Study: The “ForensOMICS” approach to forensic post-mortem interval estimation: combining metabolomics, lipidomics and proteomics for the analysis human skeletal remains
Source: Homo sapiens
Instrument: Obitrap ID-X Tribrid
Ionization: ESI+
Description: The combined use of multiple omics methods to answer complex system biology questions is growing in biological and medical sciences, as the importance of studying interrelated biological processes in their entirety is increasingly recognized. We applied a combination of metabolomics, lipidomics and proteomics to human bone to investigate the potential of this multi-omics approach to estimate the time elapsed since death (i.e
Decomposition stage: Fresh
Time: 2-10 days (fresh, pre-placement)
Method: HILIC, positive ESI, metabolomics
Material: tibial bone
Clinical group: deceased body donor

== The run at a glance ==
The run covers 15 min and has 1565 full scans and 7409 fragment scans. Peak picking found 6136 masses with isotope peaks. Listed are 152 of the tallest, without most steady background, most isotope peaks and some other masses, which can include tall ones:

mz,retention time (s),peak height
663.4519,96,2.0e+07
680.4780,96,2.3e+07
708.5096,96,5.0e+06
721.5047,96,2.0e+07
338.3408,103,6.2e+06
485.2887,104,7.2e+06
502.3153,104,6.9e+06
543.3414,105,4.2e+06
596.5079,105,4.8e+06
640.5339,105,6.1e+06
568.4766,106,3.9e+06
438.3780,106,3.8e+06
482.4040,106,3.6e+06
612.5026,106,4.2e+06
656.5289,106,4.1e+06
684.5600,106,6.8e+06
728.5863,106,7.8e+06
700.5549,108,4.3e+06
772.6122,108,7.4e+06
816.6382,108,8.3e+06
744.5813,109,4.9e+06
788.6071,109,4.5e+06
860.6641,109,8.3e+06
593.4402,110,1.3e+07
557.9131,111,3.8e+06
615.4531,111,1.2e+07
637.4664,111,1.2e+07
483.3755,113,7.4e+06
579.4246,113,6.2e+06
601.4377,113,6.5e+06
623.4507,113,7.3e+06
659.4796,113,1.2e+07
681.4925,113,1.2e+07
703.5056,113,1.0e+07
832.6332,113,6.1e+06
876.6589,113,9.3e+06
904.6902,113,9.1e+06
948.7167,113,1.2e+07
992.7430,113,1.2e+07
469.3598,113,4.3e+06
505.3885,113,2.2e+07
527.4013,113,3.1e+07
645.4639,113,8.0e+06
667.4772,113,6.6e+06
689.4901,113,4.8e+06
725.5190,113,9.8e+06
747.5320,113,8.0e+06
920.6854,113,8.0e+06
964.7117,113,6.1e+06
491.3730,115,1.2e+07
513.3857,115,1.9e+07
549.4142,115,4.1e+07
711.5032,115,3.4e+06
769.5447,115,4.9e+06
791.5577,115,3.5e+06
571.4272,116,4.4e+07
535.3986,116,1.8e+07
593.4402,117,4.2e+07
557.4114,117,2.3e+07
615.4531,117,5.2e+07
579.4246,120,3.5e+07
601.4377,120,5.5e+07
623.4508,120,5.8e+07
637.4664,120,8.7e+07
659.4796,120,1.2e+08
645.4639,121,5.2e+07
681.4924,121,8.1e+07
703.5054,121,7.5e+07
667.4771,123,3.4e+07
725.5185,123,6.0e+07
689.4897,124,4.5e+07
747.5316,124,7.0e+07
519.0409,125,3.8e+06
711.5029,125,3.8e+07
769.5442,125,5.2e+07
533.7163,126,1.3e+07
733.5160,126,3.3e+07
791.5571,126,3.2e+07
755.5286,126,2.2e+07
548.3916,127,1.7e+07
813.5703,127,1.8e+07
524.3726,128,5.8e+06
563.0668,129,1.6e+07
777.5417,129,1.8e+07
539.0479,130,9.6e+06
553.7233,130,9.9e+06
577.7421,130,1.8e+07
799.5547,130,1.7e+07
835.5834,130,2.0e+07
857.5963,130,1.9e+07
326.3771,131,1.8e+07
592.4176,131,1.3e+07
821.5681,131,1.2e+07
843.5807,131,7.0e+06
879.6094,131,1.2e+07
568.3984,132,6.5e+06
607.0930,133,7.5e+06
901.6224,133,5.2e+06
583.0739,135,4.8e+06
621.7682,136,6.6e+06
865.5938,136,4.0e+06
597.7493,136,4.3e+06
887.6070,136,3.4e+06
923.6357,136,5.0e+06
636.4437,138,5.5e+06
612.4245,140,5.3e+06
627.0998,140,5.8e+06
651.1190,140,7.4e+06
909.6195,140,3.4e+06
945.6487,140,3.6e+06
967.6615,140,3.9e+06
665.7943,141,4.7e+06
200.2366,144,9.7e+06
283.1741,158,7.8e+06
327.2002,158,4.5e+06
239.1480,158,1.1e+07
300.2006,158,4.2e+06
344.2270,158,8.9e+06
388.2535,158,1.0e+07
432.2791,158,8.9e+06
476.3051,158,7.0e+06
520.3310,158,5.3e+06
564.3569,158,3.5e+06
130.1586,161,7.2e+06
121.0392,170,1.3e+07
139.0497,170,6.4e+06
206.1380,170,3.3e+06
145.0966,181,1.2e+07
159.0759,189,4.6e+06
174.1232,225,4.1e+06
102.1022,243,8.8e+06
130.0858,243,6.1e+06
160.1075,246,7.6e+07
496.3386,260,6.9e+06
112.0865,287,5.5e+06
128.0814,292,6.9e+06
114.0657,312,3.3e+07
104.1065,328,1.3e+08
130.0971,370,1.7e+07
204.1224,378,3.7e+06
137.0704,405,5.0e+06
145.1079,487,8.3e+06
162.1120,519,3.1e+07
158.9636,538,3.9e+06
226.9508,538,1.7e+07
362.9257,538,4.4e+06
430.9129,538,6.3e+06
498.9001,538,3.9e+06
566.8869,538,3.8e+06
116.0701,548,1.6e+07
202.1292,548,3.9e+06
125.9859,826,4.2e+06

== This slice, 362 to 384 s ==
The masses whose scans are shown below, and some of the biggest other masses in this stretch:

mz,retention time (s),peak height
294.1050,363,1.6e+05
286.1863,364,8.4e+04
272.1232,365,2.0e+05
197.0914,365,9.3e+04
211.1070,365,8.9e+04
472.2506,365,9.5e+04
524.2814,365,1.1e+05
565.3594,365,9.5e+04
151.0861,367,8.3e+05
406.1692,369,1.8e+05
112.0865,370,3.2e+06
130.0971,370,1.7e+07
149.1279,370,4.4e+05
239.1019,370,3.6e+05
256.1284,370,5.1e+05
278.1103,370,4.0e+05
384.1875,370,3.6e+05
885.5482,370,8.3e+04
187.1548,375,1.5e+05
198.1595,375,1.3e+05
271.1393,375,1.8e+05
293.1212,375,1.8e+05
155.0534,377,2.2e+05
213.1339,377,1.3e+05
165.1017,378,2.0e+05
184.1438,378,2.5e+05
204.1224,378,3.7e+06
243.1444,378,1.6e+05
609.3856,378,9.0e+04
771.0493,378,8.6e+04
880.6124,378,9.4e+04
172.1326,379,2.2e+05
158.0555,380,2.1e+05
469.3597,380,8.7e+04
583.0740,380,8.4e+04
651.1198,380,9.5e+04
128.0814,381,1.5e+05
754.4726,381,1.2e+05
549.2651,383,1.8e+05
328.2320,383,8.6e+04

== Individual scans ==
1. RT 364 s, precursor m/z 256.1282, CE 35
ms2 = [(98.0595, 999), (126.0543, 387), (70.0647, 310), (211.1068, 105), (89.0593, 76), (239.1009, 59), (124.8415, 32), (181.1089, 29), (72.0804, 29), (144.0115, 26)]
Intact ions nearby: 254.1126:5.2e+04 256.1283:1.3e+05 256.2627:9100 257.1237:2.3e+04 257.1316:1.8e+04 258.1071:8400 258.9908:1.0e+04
Likely formula C11H17N3O4 ([M+H]+, ion C11H18N3O4+). Class: Carboxylic acids and derivatives.
Candidates for C11H17N3O4 [M+H]+, with the chance of each: 5% NC(=O)C1COCCN1C(=O)CN1CCCC1=O (in silico); 5% NC(=O)C1CC(O)CN1C(=O)C1CCCN1C=O (in silico); 90% none of these
Peak formulas, by exact mass: 70.0647 = C4H8N+ loss of C7H10N2O4; 89.0593 = C4H9O2+ loss of C7H9N3O2; 98.0595 = C5H8NO+ loss of C6H10N2O3; 126.0543 = C6H8NO2+ loss of C5H10N2O2; 211.1068 = C10H15N2O3+ loss of CH3NO; 239.1009 = C11H15N2O4+ loss of NH3

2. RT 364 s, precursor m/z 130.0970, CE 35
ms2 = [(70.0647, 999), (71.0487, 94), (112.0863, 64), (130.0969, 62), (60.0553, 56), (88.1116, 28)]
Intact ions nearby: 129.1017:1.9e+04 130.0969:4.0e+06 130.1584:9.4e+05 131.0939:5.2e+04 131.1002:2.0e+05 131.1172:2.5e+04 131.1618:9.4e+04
Likely formula C5H11N3O ([M+H]+, ion C5H12N3O+).
Candidates for C5H11N3O [M+H]+, with the chance of each: 30% 4-guanidinobutanal, N=C(N)NCCCC=O; 15% 2-hydroxypyrrolidine-1-carboximidamide, N=C(N)N1CCCC1O; 55% none of these
Peak formulas, by exact mass: 70.0647 = C4H8N+ loss of CH4N2O; 71.0487 = C4H7O+ loss of CH5N3; 112.0863 = C5H10N3+ loss of H2O; 130.0969 = C5H12N3O+ (precursor)

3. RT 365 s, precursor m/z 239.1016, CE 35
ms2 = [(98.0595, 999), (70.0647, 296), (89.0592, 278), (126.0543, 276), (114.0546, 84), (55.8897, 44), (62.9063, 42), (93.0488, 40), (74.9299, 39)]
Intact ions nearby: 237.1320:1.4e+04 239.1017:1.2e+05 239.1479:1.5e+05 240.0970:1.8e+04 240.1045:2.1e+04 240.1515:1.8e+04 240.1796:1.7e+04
Comes out with scan 1, and the two masses fit one molecule, C11H17N3O4, as [M+H]+ there and [M+H-NH3]+ here. That would make the ion C11H15N2O4+.
Candidates for C11H14N2O4 [M+H]+, with the chance of each: 37% 2-[[2-(2-oxopyrrolidin-1-yl)acetyl]amino]pent-4-ynoic acid, C#CCC(NC(=O)CN1CCCC1=O)C(=O)O; 13% C#CCN(CC(=O)O)C(=O)CN1CCCC1=O; 3% Dietziamide C, CC1NC(=O)C(CC2=C(O)C(C)NC2=O)=C1O; 47% none of these
Peak formulas, by exact mass: 70.0647 = C4H8N+ loss of C7H7NO4; 89.0592 = C4H9O2+ loss of C7H6N2O2; 98.0595 = C5H8NO+ loss of C6H7NO3; 114.0546 = C5H8NO2+ loss of C6H7NO2; 126.0543 = C6H8NO2+ loss of C5H7NO2

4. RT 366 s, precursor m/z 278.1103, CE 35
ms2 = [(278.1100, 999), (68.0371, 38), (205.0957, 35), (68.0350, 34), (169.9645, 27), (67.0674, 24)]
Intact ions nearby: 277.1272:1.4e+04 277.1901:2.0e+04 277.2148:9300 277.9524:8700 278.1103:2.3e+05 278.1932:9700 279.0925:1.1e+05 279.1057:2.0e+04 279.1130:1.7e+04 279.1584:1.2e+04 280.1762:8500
Appears at about the same time as scan 1, and the two masses fit one molecule, C11H17N3O4, as [M+H]+ there and [M+Na]+ here. That would make the ion C11H17N3NaO4+.
Peak formulas, by exact mass: 205.0957 = C11H13N2O2+; 278.1100 = C11H17N3NaO4+ (precursor)

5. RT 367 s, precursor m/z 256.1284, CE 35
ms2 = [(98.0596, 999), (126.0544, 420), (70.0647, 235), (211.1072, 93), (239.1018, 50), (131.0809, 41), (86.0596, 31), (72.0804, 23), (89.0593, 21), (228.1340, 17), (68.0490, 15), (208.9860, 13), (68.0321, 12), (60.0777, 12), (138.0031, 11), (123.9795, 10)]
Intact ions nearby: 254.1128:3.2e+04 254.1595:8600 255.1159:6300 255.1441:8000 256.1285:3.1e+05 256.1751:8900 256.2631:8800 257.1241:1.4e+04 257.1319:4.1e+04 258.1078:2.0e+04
Likely formula C11H17N3O4 ([M+H]+, ion C11H18N3O4+). Class: Carboxylic acids and derivatives.
Candidates for C11H17N3O4 [M+H]+, with the chance of each: 5% NC(=O)C1COCCN1C(=O)CN1CCCC1=O (in silico); 5% NC(=O)C1CC(O)CN1C(=O)C1CCCN1C=O (in silico); 90% none of these
Peak formulas, by exact mass: 70.0647 = C4H8N+ loss of C7H10N2O4; 98.0596 = C5H8NO+ loss of C6H10N2O3; 126.0544 = C6H8NO2+ loss of C5H10N2O2; 131.0809 = C5H11N2O2+ loss of C6H7NO2; 211.1072 = C10H15N2O3+ loss of CH3NO; 239.1018 = C11H15N2O4+ loss of NH3

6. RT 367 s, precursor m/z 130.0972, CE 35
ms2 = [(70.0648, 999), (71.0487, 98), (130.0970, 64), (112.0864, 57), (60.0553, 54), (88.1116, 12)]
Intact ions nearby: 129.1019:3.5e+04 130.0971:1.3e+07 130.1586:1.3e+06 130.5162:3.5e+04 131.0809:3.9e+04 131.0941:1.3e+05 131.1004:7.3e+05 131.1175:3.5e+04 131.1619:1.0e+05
Likely formula C5H11N3O ([M+H]+, ion C5H12N3O+).
Candidates for C5H11N3O [M+H]+, with the chance of each: 30% 4-guanidinobutanal, N=C(N)NCCCC=O; 15% 2-hydroxypyrrolidine-1-carboximidamide, N=C(N)N1CCCC1O; 55% none of these
Peak formulas, by exact mass: 70.0648 = C4H8N+ loss of CH4N2O; 71.0487 = C4H7O+ loss of CH5N3; 112.0864 = C5H10N3+ loss of H2O; 130.0970 = C5H12N3O+ (precursor)

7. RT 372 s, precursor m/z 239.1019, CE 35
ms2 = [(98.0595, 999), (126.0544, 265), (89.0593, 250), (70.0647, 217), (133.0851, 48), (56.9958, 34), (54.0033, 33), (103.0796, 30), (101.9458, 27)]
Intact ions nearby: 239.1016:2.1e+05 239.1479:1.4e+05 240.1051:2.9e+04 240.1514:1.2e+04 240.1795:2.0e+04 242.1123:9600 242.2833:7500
Appears at about the same time as scan 1, and the two masses fit one molecule, C11H17N3O4, as [M+H]+ there and [M+H-NH3]+ here. The ion is then C11H15N2O4+.
Peak formulas, by exact mass: 70.0647 = C4H8N+ loss of C7H7NO4; 89.0593 = C4H9O2+ loss of C7H6N2O2; 98.0595 = C5H8NO+ loss of C6H7NO3; 126.0544 = C6H8NO2+ loss of C5H7NO2

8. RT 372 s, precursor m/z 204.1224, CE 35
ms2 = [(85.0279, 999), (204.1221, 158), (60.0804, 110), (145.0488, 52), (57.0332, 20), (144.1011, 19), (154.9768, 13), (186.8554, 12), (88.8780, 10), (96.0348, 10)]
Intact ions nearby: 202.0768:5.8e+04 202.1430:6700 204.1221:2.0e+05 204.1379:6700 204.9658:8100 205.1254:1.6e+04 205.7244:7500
[M+H]+, C9H17NO4, CC(=O)OC(CC(=O)[O-])C[N+](C)(C)C, Acetylcarnitine [level 2] In shorthand, CAR 2:0. Belongs to Fatty Acyls.
Peak formulas, by exact mass: 57.0332 = C3H5O+ loss of C6H13NO3; 60.0804 = C3H10N+ protonated trimethylamine; 85.0279 = C4H5O2+ acylcarnitine marker; 144.1011 = C7H14NO2+ loss of C2H4O2; 145.0488 = C6H9O4+ loss of C3H9N; 204.1221 = C9H18NO4+ (precursor)

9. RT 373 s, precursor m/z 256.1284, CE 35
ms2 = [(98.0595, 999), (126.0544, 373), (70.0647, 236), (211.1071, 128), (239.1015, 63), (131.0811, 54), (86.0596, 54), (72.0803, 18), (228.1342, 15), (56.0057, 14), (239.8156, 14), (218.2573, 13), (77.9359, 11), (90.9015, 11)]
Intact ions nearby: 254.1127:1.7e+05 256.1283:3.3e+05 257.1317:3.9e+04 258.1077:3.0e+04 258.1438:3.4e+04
Likely formula C11H17N3O4 ([M+H]+, ion C11H18N3O4+). Class: Carboxylic acids and derivatives.
Candidates for C11H17N3O4 [M+H]+, with the chance of each: 5% NC(=O)C1COCCN1C(=O)CN1CCCC1=O (in silico); 5% NC(=O)C1CC(O)CN1C(=O)C1CCCN1C=O (in silico); 90% none of these
Peak formulas, by exact mass: 70.0647 = C4H8N+ loss of C7H10N2O4; 86.0596 = C4H8NO+ loss of C7H10N2O3; 98.0595 = C5H8NO+ loss of C6H10N2O3; 126.0544 = C6H8NO2+ loss of C5H10N2O2; 131.0811 = C5H11N2O2+ loss of C6H7NO2; 211.1071 = C10H15N2O3+ loss of CH3NO; 239.1015 = C11H15N2O4+ loss of NH3

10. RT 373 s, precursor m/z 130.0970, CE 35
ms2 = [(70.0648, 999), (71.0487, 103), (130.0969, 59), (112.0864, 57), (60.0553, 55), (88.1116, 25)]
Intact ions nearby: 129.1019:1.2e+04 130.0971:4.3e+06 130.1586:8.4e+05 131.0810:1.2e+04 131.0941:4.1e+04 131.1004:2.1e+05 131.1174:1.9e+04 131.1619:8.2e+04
Likely formula C5H11N3O ([M+H]+, ion C5H12N3O+).
Candidates for C5H11N3O [M+H]+, with the chance of each: 30% 4-guanidinobutanal, N=C(N)NCCCC=O; 15% 2-hydroxypyrrolidine-1-carboximidamide, N=C(N)N1CCCC1O; 55% none of these
Peak formulas, by exact mass: 70.0648 = C4H8N+ loss of CH4N2O; 71.0487 = C4H7O+ loss of CH5N3; 112.0864 = C5H10N3+ loss of H2O; 130.0969 = C5H12N3O+ (precursor)

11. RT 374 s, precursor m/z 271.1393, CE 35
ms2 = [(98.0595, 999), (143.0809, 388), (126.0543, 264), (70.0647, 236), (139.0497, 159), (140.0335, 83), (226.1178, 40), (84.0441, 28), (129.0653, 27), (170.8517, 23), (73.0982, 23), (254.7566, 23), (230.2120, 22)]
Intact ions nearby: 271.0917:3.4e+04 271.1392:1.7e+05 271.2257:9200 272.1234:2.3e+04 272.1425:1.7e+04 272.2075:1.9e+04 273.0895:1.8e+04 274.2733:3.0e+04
Likely formula C11H18N4O4 ([M+H]+, ion C11H19N4O4+).
Peak formulas, by exact mass: 70.0647 = C4H8N+; 98.0595 = C5H8NO+ loss of C6H11N3O3; 126.0543 = C6H8NO2+ loss of C5H11N3O2; 139.0497 = C6H7N2O2+ loss of C5H12N2O2; 140.0335 = C6H6NO3+ loss of C5H13N3O; 143.0809 = C6H11N2O2+ loss of C5H8N2O2

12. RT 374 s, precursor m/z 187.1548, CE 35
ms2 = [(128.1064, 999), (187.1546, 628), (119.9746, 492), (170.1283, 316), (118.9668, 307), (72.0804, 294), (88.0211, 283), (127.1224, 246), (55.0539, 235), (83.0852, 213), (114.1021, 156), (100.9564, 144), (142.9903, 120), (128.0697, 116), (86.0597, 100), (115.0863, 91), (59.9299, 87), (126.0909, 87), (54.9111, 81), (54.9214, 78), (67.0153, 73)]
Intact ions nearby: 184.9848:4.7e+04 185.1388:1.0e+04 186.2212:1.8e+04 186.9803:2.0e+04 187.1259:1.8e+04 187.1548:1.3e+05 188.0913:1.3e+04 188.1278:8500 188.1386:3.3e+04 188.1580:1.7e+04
[M+H]+ of C8H18N4O; best candidate, uncertain: C3:0 Agmatine, CCC(=O)NCCCCNC(=N)N. Class: Carboxylic acids and derivatives.
Candidates for C8H18N4O [M+H]+, with the chance of each: 64% C3:0 Agmatine, CCC(=O)NCCCCNC(=N)N; 36% none of these
Peak formulas, by exact mass: 55.0539 = C4H7+ loss of C4H12N4O; 72.0804 = C4H10N+ loss of C4H9N3O; 83.0852 = C6H11+ loss of C2H8N4O; 86.0597 = C4H8NO+ loss of C4H11N3; 114.1021 = C5H12N3+ loss of C3H7NO; 115.0863 = C5H11N2O+ loss of C3H8N2; 126.0909 = C7H12NO+ loss of CH7N3; 127.1224 = C7H15N2+ loss of CH4N2O; 128.1064 = C7H14NO+ loss of CH5N3; 170.1283 = C8H16N3O+ loss of NH3; 187.1546 = C8H19N4O+ (precursor)

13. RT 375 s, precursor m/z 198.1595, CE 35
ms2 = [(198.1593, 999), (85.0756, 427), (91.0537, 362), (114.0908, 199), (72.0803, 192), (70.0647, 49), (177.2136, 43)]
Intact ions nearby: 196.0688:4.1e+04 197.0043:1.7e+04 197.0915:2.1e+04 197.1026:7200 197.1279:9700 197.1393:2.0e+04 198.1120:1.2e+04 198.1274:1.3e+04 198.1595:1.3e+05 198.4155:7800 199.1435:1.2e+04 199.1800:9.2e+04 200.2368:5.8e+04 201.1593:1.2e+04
Likely formula C10H19N3O ([M+H]+, ion C10H20N3O+).
Peak formulas, by exact mass: 70.0647 = C4H8N+ loss of C6H12N2O; 72.0803 = C4H10N+ loss of C6H10N2O; 85.0756 = C4H9N2+ loss of C6H11NO; 91.0537 = C7H7+; 114.0908 = C6H12NO+ loss of C4H8N2; 198.1593 = C10H20N3O+ (precursor)

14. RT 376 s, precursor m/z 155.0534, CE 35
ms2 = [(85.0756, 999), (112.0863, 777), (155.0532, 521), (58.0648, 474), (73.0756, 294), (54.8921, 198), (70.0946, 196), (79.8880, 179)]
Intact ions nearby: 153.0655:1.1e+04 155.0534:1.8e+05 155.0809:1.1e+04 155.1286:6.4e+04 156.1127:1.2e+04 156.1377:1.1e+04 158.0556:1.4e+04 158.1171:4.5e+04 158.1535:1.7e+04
No formula scored well. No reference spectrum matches.

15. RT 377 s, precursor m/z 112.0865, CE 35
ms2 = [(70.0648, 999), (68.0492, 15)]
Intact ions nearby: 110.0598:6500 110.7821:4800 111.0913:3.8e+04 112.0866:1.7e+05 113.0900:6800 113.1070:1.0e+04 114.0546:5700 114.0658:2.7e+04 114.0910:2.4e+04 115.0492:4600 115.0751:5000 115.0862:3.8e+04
This mass peaks at the same time as that of scan 2, and together they fit one molecule, C5H11N3O, as [M+H]+ there and [M+H-H2O]+ here. So this ion is probably C5H10N3+.
Candidates for C5H9N3 [M+H]+, with the chance of each: 30% 2,5-dihydropyrrole-1-carboximidamide, N=C(N)N1CC=CC1; 17% pyrrolidin-2-ylcyanamide, N#CNC1CCCN1; 53% none of these
Peak formulas, by exact mass: 70.0648 = C4H8N+ loss of CH2N2

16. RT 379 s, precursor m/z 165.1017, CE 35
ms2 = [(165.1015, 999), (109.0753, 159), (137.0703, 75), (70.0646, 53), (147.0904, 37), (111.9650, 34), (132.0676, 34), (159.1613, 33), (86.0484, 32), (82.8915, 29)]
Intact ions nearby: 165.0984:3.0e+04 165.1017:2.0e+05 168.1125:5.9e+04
Likely formula C9H12N2O ([M+H]+, ion C9H13N2O+).
Peak formulas, by exact mass: 70.0646 = C4H8N+ loss of C5H5NO; 109.0753 = C6H9N2+ loss of C3H4O; 132.0676 = C8H8N2+•; 137.0703 = C7H9N2O+ loss of C2H4; 147.0904 = C9H11N2+ loss of H2O; 165.1015 = C9H13N2O+ (precursor)

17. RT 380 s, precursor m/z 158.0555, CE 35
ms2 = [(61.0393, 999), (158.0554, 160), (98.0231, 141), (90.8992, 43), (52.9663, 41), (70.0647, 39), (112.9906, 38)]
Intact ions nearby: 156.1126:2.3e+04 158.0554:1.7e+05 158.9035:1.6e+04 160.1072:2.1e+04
Likely formula C5H7N3O3 ([M+H]+, ion C5H8N3O3+).
Peak formulas, by exact mass: 98.0231 = C4H4NO2+ loss of CH4N2O; 158.0554 = C5H8N3O3+ (precursor)

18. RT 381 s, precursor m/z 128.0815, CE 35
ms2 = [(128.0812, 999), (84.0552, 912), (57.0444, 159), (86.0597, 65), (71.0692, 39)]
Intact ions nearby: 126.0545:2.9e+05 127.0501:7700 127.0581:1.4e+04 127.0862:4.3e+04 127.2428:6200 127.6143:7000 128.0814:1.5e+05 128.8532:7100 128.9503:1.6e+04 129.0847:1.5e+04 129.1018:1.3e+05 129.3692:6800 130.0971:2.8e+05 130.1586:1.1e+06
Likely formula C5H9N3O ([M+H]+, ion C5H10N3O+).
Peak formulas, by exact mass: 57.0444 = C2H5N2+ loss of C3H5NO; 84.0552 = C3H6N3+ loss of C2H4O; 128.0812 = C5H10N3O+ (precursor)

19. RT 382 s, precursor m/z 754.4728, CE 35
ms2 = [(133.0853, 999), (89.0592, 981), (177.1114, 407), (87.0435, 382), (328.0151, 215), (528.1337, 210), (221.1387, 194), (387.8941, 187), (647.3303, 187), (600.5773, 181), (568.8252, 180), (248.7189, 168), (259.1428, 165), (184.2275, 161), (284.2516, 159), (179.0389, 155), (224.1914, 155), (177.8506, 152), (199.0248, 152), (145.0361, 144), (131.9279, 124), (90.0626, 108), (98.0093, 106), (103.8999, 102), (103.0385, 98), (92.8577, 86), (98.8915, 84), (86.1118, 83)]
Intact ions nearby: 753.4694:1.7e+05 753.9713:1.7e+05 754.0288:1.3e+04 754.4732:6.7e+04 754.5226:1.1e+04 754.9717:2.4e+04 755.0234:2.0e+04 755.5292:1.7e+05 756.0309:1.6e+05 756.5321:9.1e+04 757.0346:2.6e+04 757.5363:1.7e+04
No formula scored well. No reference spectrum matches. The spectrum may be mixed.

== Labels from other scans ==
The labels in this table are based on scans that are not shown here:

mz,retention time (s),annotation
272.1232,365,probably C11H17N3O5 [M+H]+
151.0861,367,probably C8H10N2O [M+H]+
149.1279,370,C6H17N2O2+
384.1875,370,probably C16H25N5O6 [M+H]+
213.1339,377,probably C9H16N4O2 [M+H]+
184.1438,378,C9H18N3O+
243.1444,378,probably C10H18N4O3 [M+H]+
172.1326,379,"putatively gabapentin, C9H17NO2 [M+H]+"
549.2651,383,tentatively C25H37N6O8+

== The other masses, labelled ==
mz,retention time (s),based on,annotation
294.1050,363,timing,probably [M+Na]+ of the molecule that gives 272.1232 (C11H17N3O5)
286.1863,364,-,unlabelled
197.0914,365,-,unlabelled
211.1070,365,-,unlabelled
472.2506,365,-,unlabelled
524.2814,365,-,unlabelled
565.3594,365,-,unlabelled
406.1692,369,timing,probably [M+Na]+ of the molecule that gives 384.1875 (C16H25N5O6)
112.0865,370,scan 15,probably C5H9N3 [M+H]+
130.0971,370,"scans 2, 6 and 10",probably C5H11N3O [M+H]+
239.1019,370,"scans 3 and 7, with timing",probably [M+H-NH3]+ of the molecule that gives 256.1284 (C11H17N3O4)
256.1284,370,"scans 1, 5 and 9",probably C11H17N3O4 [M+H]+
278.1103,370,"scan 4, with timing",probably [M+Na]+ of the molecule that gives 256.1284 (C11H17N3O4)
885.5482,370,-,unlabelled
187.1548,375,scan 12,"tentatively C3:0 Agmatine, C8H18N4O [M+H]+"
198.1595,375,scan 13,probably C10H19N3O [M+H]+
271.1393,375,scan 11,probably C11H18N4O4 [M+H]+
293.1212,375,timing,probably [M+Na]+ of the molecule that gives 271.1393 (C11H18N4O4)
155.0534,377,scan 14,unlabelled
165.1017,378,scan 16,probably C9H12N2O [M+H]+
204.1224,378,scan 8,"putatively Acetylcarnitine, C9H17NO4 [M+H]+"
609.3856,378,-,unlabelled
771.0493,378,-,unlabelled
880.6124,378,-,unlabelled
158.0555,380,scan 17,probably C5H7N3O3 [M+H]+
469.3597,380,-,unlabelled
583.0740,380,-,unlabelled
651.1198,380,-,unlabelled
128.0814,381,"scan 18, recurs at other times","probably C5H9N3O [M+H]+ (perhaps background, or a peak's tail)"
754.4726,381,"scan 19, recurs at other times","unlabelled (perhaps background, or a peak's tail)"
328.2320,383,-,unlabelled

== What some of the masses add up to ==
- At 365 s, 2 masses probably come from one molecule, C11H17N3O5: 272.1232 [M+H]+ and 294.1050 [M+Na]+.
- At 370 s, 3 masses probably come from one molecule, C11H17N3O4: 256.1284 [M+H]+, 278.1103 [M+Na]+ and 239.1019 [M+H-NH3]+.
- At 370 s, 2 masses probably come from one molecule, C16H25N5O6: 384.1875 [M+H]+ and 406.1692 [M+Na]+.
- At 375 s, 2 masses probably come from one molecule, C11H18N4O4: 271.1393 [M+H]+ and 293.1212 [M+Na]+.